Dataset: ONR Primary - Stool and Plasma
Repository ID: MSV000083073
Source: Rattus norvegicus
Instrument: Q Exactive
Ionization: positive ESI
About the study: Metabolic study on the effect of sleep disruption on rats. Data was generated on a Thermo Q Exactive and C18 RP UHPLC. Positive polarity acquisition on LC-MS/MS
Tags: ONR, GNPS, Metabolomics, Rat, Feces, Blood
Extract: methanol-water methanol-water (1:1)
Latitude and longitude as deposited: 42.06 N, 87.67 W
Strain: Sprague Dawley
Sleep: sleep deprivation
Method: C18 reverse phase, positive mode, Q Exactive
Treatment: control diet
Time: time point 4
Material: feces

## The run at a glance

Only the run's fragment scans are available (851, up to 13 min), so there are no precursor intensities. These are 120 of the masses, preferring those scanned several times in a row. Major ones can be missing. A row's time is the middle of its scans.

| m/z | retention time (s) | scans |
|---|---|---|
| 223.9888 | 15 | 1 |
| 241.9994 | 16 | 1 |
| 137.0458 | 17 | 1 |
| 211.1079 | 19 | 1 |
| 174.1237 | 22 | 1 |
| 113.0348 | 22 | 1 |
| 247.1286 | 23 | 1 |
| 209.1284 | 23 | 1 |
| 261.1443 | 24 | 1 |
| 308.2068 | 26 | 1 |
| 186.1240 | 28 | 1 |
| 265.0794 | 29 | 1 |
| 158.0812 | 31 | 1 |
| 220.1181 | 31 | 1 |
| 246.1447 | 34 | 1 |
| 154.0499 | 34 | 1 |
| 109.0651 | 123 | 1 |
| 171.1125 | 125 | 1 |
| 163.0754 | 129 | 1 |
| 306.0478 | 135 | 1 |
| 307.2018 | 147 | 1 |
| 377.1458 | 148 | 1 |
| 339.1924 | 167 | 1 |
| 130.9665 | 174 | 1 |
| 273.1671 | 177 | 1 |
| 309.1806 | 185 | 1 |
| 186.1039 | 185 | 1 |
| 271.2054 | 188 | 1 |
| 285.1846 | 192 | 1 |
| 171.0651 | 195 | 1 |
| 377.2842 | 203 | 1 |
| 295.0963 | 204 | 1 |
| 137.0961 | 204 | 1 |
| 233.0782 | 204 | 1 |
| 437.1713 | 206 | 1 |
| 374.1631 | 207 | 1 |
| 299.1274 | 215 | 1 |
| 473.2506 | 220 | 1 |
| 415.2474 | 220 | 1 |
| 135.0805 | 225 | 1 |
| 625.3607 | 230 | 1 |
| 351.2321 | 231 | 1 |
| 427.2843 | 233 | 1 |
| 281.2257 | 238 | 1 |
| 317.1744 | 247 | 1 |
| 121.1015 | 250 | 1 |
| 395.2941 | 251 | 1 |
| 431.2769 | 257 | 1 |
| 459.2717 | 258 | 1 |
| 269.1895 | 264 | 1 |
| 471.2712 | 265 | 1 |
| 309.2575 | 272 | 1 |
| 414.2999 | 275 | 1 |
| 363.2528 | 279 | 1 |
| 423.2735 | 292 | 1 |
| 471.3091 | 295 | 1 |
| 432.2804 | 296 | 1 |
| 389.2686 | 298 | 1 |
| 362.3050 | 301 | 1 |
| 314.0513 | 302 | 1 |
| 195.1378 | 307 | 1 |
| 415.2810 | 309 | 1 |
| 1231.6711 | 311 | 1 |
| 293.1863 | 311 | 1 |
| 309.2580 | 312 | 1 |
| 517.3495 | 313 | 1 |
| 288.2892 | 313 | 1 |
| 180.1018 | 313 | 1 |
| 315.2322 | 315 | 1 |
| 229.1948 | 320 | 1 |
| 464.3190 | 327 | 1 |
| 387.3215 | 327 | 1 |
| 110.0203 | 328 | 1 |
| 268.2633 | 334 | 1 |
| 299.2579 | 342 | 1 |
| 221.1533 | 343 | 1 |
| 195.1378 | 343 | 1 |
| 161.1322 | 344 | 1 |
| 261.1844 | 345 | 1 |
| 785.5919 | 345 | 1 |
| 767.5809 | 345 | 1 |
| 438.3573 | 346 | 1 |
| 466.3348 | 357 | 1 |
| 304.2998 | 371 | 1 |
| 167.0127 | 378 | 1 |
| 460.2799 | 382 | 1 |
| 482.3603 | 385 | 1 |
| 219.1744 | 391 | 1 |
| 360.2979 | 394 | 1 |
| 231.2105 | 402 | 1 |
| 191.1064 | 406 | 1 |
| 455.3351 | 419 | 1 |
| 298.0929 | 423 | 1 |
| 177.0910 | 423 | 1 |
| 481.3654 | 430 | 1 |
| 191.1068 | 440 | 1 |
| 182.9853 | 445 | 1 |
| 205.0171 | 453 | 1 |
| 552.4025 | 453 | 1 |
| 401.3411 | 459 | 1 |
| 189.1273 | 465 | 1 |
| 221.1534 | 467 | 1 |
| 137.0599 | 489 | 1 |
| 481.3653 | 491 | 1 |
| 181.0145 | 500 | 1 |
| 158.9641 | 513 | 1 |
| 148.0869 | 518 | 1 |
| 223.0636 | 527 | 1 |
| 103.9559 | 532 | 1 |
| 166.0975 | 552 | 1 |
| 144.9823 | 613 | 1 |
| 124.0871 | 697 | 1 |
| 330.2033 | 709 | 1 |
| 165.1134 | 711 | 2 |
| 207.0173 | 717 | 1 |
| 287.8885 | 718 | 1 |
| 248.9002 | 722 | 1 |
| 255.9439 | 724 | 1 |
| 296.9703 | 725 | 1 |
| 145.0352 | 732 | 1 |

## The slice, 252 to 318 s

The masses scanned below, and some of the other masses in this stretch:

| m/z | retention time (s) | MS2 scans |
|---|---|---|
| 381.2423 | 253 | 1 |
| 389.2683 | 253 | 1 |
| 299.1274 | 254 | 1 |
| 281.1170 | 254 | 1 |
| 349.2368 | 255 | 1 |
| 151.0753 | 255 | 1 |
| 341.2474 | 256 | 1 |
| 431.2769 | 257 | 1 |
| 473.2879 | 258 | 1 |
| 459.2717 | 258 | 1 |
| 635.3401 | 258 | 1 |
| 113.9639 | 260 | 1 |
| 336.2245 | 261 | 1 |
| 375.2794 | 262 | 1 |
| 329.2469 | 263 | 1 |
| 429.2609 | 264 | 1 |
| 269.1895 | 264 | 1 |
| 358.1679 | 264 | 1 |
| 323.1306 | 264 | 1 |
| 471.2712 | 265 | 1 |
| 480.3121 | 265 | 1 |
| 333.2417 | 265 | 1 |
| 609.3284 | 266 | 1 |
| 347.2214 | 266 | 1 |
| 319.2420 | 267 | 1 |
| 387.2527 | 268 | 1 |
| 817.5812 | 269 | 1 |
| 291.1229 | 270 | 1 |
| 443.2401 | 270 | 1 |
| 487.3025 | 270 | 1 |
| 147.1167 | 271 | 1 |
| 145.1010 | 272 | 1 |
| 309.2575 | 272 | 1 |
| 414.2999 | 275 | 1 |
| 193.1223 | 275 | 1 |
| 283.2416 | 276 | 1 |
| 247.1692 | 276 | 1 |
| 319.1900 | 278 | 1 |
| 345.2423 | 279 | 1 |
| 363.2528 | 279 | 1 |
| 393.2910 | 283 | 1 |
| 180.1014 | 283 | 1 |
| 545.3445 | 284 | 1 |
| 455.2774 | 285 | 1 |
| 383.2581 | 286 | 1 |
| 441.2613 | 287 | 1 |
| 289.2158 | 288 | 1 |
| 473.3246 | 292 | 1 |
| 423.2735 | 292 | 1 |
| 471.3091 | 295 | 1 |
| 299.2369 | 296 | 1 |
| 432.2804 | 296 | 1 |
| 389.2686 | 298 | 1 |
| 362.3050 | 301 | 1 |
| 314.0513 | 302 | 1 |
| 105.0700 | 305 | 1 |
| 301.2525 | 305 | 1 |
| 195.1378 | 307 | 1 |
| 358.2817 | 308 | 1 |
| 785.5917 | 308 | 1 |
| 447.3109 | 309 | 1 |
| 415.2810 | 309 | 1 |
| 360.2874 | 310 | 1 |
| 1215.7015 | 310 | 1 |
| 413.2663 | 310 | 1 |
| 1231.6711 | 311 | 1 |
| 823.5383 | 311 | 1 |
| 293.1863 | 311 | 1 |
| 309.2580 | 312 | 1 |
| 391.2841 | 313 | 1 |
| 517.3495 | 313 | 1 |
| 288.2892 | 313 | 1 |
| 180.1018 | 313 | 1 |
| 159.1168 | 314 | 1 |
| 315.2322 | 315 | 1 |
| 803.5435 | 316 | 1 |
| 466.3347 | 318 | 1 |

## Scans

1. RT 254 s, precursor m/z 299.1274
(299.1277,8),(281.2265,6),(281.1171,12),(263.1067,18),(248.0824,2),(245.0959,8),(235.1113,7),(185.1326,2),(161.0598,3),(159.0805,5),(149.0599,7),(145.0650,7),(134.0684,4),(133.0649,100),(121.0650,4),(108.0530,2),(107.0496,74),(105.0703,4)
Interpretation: Neutral formula C18H18O4 ([M+H]+); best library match Enterolactone, SMILES O=C1OCC(Cc2cccc(O)c2)C1Cc1cccc(O)c1.

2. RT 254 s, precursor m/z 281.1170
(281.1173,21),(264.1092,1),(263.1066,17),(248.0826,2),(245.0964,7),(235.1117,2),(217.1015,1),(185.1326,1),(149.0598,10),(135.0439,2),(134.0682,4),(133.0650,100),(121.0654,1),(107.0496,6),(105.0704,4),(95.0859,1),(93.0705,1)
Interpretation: Elutes with scan 1, and the two masses fit one molecule, C18H18O4, as [M+H]+ there and [M+H-H2O]+ here. The ion is then C18H17O3+.

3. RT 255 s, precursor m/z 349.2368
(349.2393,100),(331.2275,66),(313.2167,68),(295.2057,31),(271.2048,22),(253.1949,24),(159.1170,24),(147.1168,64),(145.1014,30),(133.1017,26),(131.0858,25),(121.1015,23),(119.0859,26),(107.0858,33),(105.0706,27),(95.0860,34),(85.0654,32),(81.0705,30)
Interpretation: Likely formula C21H32O4 ([M+H]+, ion C21H33O4+). (p = 0.71).
Candidates for C21H32O4 [M+H]+, with the chance of each: 27% Alfadolone, CC12CC(=O)C3C(CCC4CC(O)CCC43C)C1CCC2C(=O)CO | 21% CC(=O)C1(O)CCC2C3CCC4CC(O)CCC4(C)C3C(=O)CC21C | 12% CC(=O)C1CCC2C3CCC4CC(O)C(O)CC4(C)C3C(=O)CC12C | 8% CC(=O)C1CCC2C3CC(=O)C4CC(O)C(O)CC4(C)C3CCC12C | 32% not listed

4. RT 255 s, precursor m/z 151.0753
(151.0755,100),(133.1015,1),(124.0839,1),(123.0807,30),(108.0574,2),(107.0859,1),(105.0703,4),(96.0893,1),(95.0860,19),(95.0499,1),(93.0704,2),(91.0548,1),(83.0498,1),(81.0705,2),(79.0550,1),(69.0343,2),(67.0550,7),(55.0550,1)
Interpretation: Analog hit: 4-Methylcatechol | Cc1ccc(O)c(O)c1 | [M+H]+ | delta +26.0157 | +C2H2. Likely C9H10O2, observed as [M+H]+. Probably C2H2 more (two carbons and a double bond); the site is not known. The link is tentative.

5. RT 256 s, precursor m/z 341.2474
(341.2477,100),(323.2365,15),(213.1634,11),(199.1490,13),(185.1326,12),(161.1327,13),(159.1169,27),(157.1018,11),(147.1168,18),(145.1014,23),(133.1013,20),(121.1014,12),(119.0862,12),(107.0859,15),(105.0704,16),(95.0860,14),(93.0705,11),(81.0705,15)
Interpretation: Likely formula C23H36O4 ([M+H-2H2O]+, ion C23H33O2+). (p = 0.82). Likely class: Steroids and steroid derivatives.
Candidates for C23H36O4 [M+H-2H2O]+, with the chance of each: 8% CC(CC(=O)O)C1CCC2C3C=CC4CC(O)CCC4(C)C3CC(O)C12C | 3% CC(CC(=O)O)C1C=CC2C3C(O)CC4CC(O)CCC4(C)C3CCC12C (in silico) | 89% not listed

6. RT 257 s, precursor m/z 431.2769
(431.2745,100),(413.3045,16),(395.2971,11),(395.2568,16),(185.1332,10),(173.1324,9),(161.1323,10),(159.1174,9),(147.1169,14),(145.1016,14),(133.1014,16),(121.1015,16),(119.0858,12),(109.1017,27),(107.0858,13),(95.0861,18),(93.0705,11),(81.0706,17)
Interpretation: Neutral losses: 2 H2O to 395.2568. Low-mass fragments fit 133.1014 C10H13+, 121.1015 C9H13+, 109.1017 C8H13+, 95.0861 C7H11+, 81.0706 C6H9+. Ranked ion formulas (unconfirmed): C24H40NaO5+ 0.55. Top candidate: [M+Na]+ of C24H40O5. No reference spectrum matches.

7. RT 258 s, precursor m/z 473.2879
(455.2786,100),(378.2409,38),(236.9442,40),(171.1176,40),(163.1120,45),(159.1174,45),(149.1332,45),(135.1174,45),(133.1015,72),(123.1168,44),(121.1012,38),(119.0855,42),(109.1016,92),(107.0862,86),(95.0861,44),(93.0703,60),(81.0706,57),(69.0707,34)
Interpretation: Neutral losses: H2O to 455.2786. Best ion formula, uncertain: C26H42NaO6+. A better scan would help confirm this. (p = 0.73)

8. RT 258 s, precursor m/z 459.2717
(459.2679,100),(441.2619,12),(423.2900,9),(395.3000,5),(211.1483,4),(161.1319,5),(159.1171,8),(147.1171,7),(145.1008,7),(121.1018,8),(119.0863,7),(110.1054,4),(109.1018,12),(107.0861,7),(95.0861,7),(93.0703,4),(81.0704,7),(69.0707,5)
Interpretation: Neutral losses: H2O to 441.2619. Low-mass fragments fit 159.1171 C12H15+, 121.1018 C9H13+, 109.1018 C8H13+, 107.0861 C8H11+, 95.0861 C7H11+. No confident formula. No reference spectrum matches.

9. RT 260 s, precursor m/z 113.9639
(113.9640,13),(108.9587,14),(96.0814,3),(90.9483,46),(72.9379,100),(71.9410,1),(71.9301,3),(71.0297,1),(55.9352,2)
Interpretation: Probably not a sample metabolite as such: iron adduct ion, FeC2H4NO+. (p = 0.97)

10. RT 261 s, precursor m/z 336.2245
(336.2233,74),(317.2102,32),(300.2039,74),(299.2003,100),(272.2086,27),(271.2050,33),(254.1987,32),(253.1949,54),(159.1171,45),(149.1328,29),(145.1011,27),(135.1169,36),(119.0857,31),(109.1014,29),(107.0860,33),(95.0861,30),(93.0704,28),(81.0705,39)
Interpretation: Neutral losses: 2 H2O to 300.2039, CH2O2 + H2O to 272.2086. Likely formula C20H30O4 ([M+H]+, ion C20H31O4+). The selected precursor is its M+1 isotope peak. (p = 0.78)

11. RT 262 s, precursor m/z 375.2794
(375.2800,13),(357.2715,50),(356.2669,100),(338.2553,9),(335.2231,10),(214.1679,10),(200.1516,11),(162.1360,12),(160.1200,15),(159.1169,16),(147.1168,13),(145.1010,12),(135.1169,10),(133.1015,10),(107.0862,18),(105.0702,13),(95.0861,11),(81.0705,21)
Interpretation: Low-mass fragments fit 159.1169 C12H15+, 147.1168 C11H15+, 107.0862 C8H11+, 105.0702 C8H9+, 81.0705 C6H9+. No confident formula. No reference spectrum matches.

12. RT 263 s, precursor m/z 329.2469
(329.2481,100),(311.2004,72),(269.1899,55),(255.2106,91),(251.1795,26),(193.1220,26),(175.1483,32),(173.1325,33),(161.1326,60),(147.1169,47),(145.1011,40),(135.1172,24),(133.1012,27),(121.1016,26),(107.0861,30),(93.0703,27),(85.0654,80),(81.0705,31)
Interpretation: Low-mass fragments fit 173.1325 C13H17+, 161.1326 C12H17+, 147.1169 C11H15+, 145.1011 C11H13+, 85.0654 C5H9O+. No confident formula. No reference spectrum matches.

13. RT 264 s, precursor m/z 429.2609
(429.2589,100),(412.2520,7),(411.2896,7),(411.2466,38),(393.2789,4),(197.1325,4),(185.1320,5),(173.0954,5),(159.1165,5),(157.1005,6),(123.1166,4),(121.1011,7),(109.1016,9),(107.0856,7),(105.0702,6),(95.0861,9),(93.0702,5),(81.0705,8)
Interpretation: Low-mass fragments fit 121.1011 C9H13+, 109.1016 C8H13+, 107.0856 C8H11+, 95.0861 C7H11+, 81.0705 C6H9+. No confident formula. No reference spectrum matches.

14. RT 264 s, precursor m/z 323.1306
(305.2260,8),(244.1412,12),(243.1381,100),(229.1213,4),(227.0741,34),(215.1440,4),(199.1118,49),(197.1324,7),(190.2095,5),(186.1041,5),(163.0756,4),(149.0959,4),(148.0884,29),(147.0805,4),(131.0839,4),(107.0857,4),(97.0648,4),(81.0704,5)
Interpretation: Ranked ion formulas (unconfirmed): C17H23O4S+ 0.75. Top candidate: [M+H]+ of C17H22O4S. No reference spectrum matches.

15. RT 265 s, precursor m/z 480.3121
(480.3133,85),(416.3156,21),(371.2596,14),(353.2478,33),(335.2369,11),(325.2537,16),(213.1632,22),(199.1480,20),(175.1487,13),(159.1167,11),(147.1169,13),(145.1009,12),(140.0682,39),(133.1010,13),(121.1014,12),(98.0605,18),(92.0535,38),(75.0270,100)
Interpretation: Best ion formula, uncertain: C27H46NO4S+. (p = 0.59).
Candidates for C27H45NO4S [M+H]+, with the chance of each: 17% CSCCNC(=O)CCC(C)C1CCC2C3C(O)CC4CC(O)CCC4(C)C3CC(=O)C12C (in silico) | 83% not listed

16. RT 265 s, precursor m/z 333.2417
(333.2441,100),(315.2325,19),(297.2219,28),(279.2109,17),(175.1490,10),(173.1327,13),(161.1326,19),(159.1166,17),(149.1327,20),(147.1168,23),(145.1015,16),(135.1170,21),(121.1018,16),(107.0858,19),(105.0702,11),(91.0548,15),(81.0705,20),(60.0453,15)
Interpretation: Neutral losses: H2O to 315.2325, 2 H2O to 297.2219, 3 H2O to 279.2109. Likely formula C21H32O3 ([M+H]+, ion C21H33O3+). (p = 0.73). Likely class: Steroids and steroid derivatives.
Candidates for C21H32O3 [M+H]+, with the chance of each: 42% Alfaxalone, CC(=O)C1CCC2C3CCC4CC(O)CCC4(C)C3C(=O)CC12C | 15% CC12CCC(O)CC1CCC1C2=CCC2(C)C(C(=O)CO)CCC12 | 4% CC(=O)C12OC1CC1C3CCC4CC(O)CCC4(C)C3CCC12C | 3% CC12CC3OC3CC1CCC1C2CCC2(C)C(C(=O)CO)CCC12 | 36% not listed

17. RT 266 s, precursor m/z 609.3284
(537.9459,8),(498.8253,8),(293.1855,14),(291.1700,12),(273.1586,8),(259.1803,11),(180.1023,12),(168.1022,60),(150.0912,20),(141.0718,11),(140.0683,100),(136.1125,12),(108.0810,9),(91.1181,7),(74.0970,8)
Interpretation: Likely formula C33H44N4O7 ([M+H]+, ion C33H45N4O7+). (p = 0.80). Likely class: Tetrapyrroles and derivatives. A better scan would help confirm this.
Candidates for C33H44N4O7 [M+H]+, with the chance of each: 22% CCC1=C(C)C(Cc2[nH]c(Cc3[nH]c(CC4NC(=O)C(C)=C4CCO)c(C)c3CCC(=O)O)c(CCC(=O)O)c2C)NC1=O | 3% CC=C1C(=O)NC(Cc2[nH]c(Cc3[nH]c(=CC4NC(=O)C(C)C4CC)c(=CO)c3CCC(=O)O)c(CCC(=O)O)c2C)C1C | 3% CCC1C(=O)NC(Cc2[nH]c(Cc3[nH]c(C=C4NC(=O)C(C)C4CC)c(C)c3CCC(=O)O)c(CCC(=O)O)c2C)C1=CO | 72% not listed

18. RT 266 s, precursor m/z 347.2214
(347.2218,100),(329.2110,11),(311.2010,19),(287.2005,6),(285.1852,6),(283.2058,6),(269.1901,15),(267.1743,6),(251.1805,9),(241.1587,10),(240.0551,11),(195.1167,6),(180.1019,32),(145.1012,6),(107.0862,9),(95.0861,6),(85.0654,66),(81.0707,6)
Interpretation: Neutral losses: H2O to 329.2110, 2 H2O to 311.2010. Likely formula C21H30O4 ([M+H]+, ion C21H31O4+). (p = 0.71). Likely class: Steroids and steroid derivatives.
Candidates for C21H30O4 [M+H]+, with the chance of each: 13% CC(=O)C1CCC2C3=CC(=O)C4CC(O)C(O)CC4(C)C3CCC12C | 5% CC(=O)C1CCC2C3C(=O)C=C4CC(O)CCC4(C)C3C(O)CC12C | 82% not listed

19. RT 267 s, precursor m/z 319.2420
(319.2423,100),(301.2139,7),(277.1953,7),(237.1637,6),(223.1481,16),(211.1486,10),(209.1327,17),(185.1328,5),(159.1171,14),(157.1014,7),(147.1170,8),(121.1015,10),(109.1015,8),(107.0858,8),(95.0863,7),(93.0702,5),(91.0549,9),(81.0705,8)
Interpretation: Neutral losses: C3H6 to 277.1953. Best ion formula, uncertain: C24H31+. A better scan would help confirm this. (p = 0.72)

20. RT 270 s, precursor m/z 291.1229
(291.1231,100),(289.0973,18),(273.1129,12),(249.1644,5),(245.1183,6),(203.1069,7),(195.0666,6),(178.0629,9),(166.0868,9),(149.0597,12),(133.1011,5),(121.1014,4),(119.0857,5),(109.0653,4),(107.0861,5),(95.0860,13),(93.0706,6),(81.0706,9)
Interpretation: Likely metal adduct ion. (p = 0.51)

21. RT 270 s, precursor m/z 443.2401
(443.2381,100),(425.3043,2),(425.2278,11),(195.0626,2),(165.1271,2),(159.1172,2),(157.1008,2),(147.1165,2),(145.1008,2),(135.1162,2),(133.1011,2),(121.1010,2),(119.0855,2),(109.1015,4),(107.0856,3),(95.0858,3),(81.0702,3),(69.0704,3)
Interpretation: Low-mass fragments fit 109.1015 C8H13+, 107.0856 C8H11+, 95.0858 C7H11+, 81.0702 C6H9+, 69.0704 C5H9+. No confident formula. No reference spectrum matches.

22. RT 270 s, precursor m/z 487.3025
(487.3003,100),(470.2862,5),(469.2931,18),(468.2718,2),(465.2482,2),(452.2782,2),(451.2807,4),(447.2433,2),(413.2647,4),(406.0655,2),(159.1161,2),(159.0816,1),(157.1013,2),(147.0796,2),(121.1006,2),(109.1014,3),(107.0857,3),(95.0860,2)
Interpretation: Neutral losses: H2O to 469.2931. Low-mass fragments fit 157.1013 C12H13+, 109.1014 C8H13+, 107.0857 C8H11+, 95.0860 C7H11+. Ranked ion formulas (unconfirmed): C24H43N2O8+ 0.21. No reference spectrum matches.

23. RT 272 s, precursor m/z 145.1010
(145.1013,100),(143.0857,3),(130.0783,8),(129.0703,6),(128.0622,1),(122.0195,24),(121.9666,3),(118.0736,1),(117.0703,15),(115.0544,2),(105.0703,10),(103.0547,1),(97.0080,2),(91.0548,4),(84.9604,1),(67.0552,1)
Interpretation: Neutral losses: C2H4 to 117.0703. Ion formula C11H13+; adduct and structure open. (p = 1.00).
Candidates for C11H14O [M+H-H2O]+, with the chance of each: 4% 4-methyl-1,2,3,4-tetrahydronaphthalen-1-ol, CC1CCC(O)c2ccccc21 | 4% 1-methyl-3,4-dihydro-2H-naphthalen-1-ol, CC1(O)CCCc2ccccc21 | 3% 2,2-dimethyl-1,3-dihydroinden-1-ol, CC1(C)Cc2ccccc2C1O | 89% not listed

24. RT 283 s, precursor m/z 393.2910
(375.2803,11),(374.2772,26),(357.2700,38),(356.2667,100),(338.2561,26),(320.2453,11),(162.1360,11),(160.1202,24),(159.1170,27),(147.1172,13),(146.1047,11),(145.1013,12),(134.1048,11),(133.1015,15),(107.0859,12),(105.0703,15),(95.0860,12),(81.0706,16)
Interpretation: Low-mass fragments fit 159.1170 C12H15+, 147.1172 C11H15+, 133.1015 C10H13+, 105.0703 C8H9+, 81.0706 C6H9+. No confident formula. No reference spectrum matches.

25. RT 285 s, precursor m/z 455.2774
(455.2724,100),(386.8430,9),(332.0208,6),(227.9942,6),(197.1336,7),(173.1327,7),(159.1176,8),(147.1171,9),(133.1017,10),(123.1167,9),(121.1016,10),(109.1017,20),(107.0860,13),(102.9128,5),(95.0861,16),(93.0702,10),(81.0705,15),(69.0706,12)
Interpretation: Low-mass fragments fit 109.1017 C8H13+, 107.0860 C8H11+, 95.0861 C7H11+, 81.0705 C6H9+, 69.0706 C5H9+. Ranked ion formulas (unconfirmed): C21H44O8P+ 0.42. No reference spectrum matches.

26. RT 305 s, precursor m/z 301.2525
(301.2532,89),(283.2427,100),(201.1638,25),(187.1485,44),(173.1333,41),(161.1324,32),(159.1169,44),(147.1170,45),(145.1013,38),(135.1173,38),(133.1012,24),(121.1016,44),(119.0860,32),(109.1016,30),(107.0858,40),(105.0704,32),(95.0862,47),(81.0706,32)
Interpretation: Ion formula C21H33O+; adduct and structure open. (p = 1.00) Likely class: Steroids and steroid derivatives.

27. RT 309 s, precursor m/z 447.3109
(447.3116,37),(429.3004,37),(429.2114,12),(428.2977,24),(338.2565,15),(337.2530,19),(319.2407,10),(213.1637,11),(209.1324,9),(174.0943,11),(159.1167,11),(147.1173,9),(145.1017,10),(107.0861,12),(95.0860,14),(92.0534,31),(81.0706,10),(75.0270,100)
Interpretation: Neutral losses: H2O to 429.3004. Best ion formula, uncertain: C27H43O5+. Much of the strong signal is not assigned to this ion.

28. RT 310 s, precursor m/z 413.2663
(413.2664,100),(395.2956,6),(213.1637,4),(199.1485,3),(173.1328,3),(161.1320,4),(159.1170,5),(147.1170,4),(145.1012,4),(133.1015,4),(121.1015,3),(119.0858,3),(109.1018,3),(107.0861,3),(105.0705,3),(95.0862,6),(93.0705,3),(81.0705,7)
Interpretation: Ion formula C24H38NaO4+; adduct and structure open. (p = 0.96) Likely class: Steroids and steroid derivatives.

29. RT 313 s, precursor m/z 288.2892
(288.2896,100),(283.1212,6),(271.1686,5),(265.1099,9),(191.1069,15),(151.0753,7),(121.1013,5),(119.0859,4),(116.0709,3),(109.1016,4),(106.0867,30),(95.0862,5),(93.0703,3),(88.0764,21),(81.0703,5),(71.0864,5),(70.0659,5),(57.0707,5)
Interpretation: Best ion formula, uncertain: C17H38NO2+. (p = 0.70)

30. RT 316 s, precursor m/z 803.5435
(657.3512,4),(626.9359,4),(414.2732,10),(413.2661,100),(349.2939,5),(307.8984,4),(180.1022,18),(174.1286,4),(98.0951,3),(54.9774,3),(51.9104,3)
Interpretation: Ion formula C48H76NaO8+; adduct and structure open. (p = 0.96)

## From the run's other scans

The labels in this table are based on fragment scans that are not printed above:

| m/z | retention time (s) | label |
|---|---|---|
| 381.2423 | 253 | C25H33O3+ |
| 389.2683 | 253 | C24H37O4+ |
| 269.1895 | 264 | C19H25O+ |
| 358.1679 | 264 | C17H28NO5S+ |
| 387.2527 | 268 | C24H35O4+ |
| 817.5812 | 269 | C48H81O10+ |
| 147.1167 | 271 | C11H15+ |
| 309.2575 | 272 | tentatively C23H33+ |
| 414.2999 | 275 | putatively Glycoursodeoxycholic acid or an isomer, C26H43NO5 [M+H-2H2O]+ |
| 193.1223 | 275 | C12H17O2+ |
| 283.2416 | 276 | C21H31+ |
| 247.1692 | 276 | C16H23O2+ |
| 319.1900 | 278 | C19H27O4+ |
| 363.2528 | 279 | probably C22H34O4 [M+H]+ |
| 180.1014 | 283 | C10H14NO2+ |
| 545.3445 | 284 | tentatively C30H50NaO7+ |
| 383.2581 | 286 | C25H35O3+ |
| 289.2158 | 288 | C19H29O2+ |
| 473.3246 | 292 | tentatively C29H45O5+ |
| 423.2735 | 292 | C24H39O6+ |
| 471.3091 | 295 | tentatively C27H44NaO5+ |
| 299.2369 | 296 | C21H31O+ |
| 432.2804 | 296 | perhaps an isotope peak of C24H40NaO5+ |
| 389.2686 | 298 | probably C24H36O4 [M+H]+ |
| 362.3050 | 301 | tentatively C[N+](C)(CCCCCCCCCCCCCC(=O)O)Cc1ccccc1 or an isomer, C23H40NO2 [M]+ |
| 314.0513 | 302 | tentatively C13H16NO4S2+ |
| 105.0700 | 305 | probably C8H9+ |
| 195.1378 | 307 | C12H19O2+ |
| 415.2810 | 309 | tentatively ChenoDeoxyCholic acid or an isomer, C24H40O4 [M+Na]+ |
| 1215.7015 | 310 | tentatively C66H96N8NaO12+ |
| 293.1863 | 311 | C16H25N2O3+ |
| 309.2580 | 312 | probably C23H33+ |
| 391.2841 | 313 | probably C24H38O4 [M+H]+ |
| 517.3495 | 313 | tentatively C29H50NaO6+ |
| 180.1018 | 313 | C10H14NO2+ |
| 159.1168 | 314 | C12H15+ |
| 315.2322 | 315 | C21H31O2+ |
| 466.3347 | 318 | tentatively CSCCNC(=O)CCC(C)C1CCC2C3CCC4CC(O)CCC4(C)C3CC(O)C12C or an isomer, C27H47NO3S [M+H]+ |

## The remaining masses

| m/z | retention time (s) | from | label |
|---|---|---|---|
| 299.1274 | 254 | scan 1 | putatively Enterolactone, C18H18O4 [M+H]+ |
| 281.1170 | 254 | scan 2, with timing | probably [M+H-H2O]+ of the molecule that gives 299.1274 (putatively Enterolactone) |
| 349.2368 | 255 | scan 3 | probably C21H32O4 [M+H]+ |
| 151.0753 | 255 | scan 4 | probably C9H10O2 [M+H]+ |
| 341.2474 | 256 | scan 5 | probably C23H36O4 [M+H-2H2O]+ |
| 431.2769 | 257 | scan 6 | unlabelled |
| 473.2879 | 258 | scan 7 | tentatively C26H42NaO6+ |
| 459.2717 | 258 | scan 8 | unlabelled |
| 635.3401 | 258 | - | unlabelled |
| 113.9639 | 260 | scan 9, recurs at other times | probably an iron adduct ion (perhaps background, or a peak's tail) |
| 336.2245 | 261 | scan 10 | perhaps an isotope peak of C20H31O4+ |
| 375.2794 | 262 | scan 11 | unlabelled |
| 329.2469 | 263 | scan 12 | unlabelled |
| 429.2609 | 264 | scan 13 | unlabelled |
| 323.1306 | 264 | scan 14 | unlabelled |
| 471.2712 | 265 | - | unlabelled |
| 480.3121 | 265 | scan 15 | tentatively C27H46NO4S+ |
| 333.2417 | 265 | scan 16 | probably C21H32O3 [M+H]+ |
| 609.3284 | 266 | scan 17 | probably C33H44N4O7 [M+H]+ |
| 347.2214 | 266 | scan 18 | probably C21H30O4 [M+H]+ |
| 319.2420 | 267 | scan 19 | tentatively C24H31+ |
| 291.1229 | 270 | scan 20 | probably a metal adduct ion |
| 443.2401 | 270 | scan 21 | unlabelled |
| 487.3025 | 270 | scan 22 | unlabelled |
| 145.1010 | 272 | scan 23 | C11H13+ |
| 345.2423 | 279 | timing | probably [M+H-H2O]+ of the molecule that gives 363.2528 (C22H34O4) |
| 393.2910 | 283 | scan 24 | unlabelled |
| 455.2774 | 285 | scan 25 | unlabelled |
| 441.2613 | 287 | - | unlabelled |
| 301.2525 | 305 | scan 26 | C21H33O+ |
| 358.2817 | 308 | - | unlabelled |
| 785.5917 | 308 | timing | probably [2M+H]+ of the molecule that gives 415.2810 (tentatively ChenoDeoxyCholic acid or an isomer) |
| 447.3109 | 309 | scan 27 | tentatively C27H43O5+ (the spectrum may be mixed) |
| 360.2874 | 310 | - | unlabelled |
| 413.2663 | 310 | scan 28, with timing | probably [M+Na]+ of the molecule that gives 391.2841 (C24H38O4) |
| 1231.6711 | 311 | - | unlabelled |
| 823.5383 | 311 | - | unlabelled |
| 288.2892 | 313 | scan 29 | tentatively C17H38NO2+ |
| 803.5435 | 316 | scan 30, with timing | probably [2M+Na]+ of the molecule that gives 391.2841 (C24H38O4) |

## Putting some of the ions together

- At 254 s, 2 masses probably come from one molecule, putatively Enterolactone (C18H18O4): 299.1274 [M+H]+ and 281.1170 [M+H-H2O]+.
- At 279 s, 2 masses probably come from one molecule, C22H34O4: 363.2528 [M+H]+ and 345.2423 [M+H-H2O]+.
- At 309 s, 2 masses probably come from one molecule, tentatively ChenoDeoxyCholic acid or an isomer (C24H40O4): 415.2810 [M+Na]+ and 785.5917 [2M+H]+.
- At 313 s, 3 masses probably come from one molecule, C24H38O4: 391.2841 [M+H]+, 413.2663 [M+Na]+ and 803.5435 [2M+Na]+.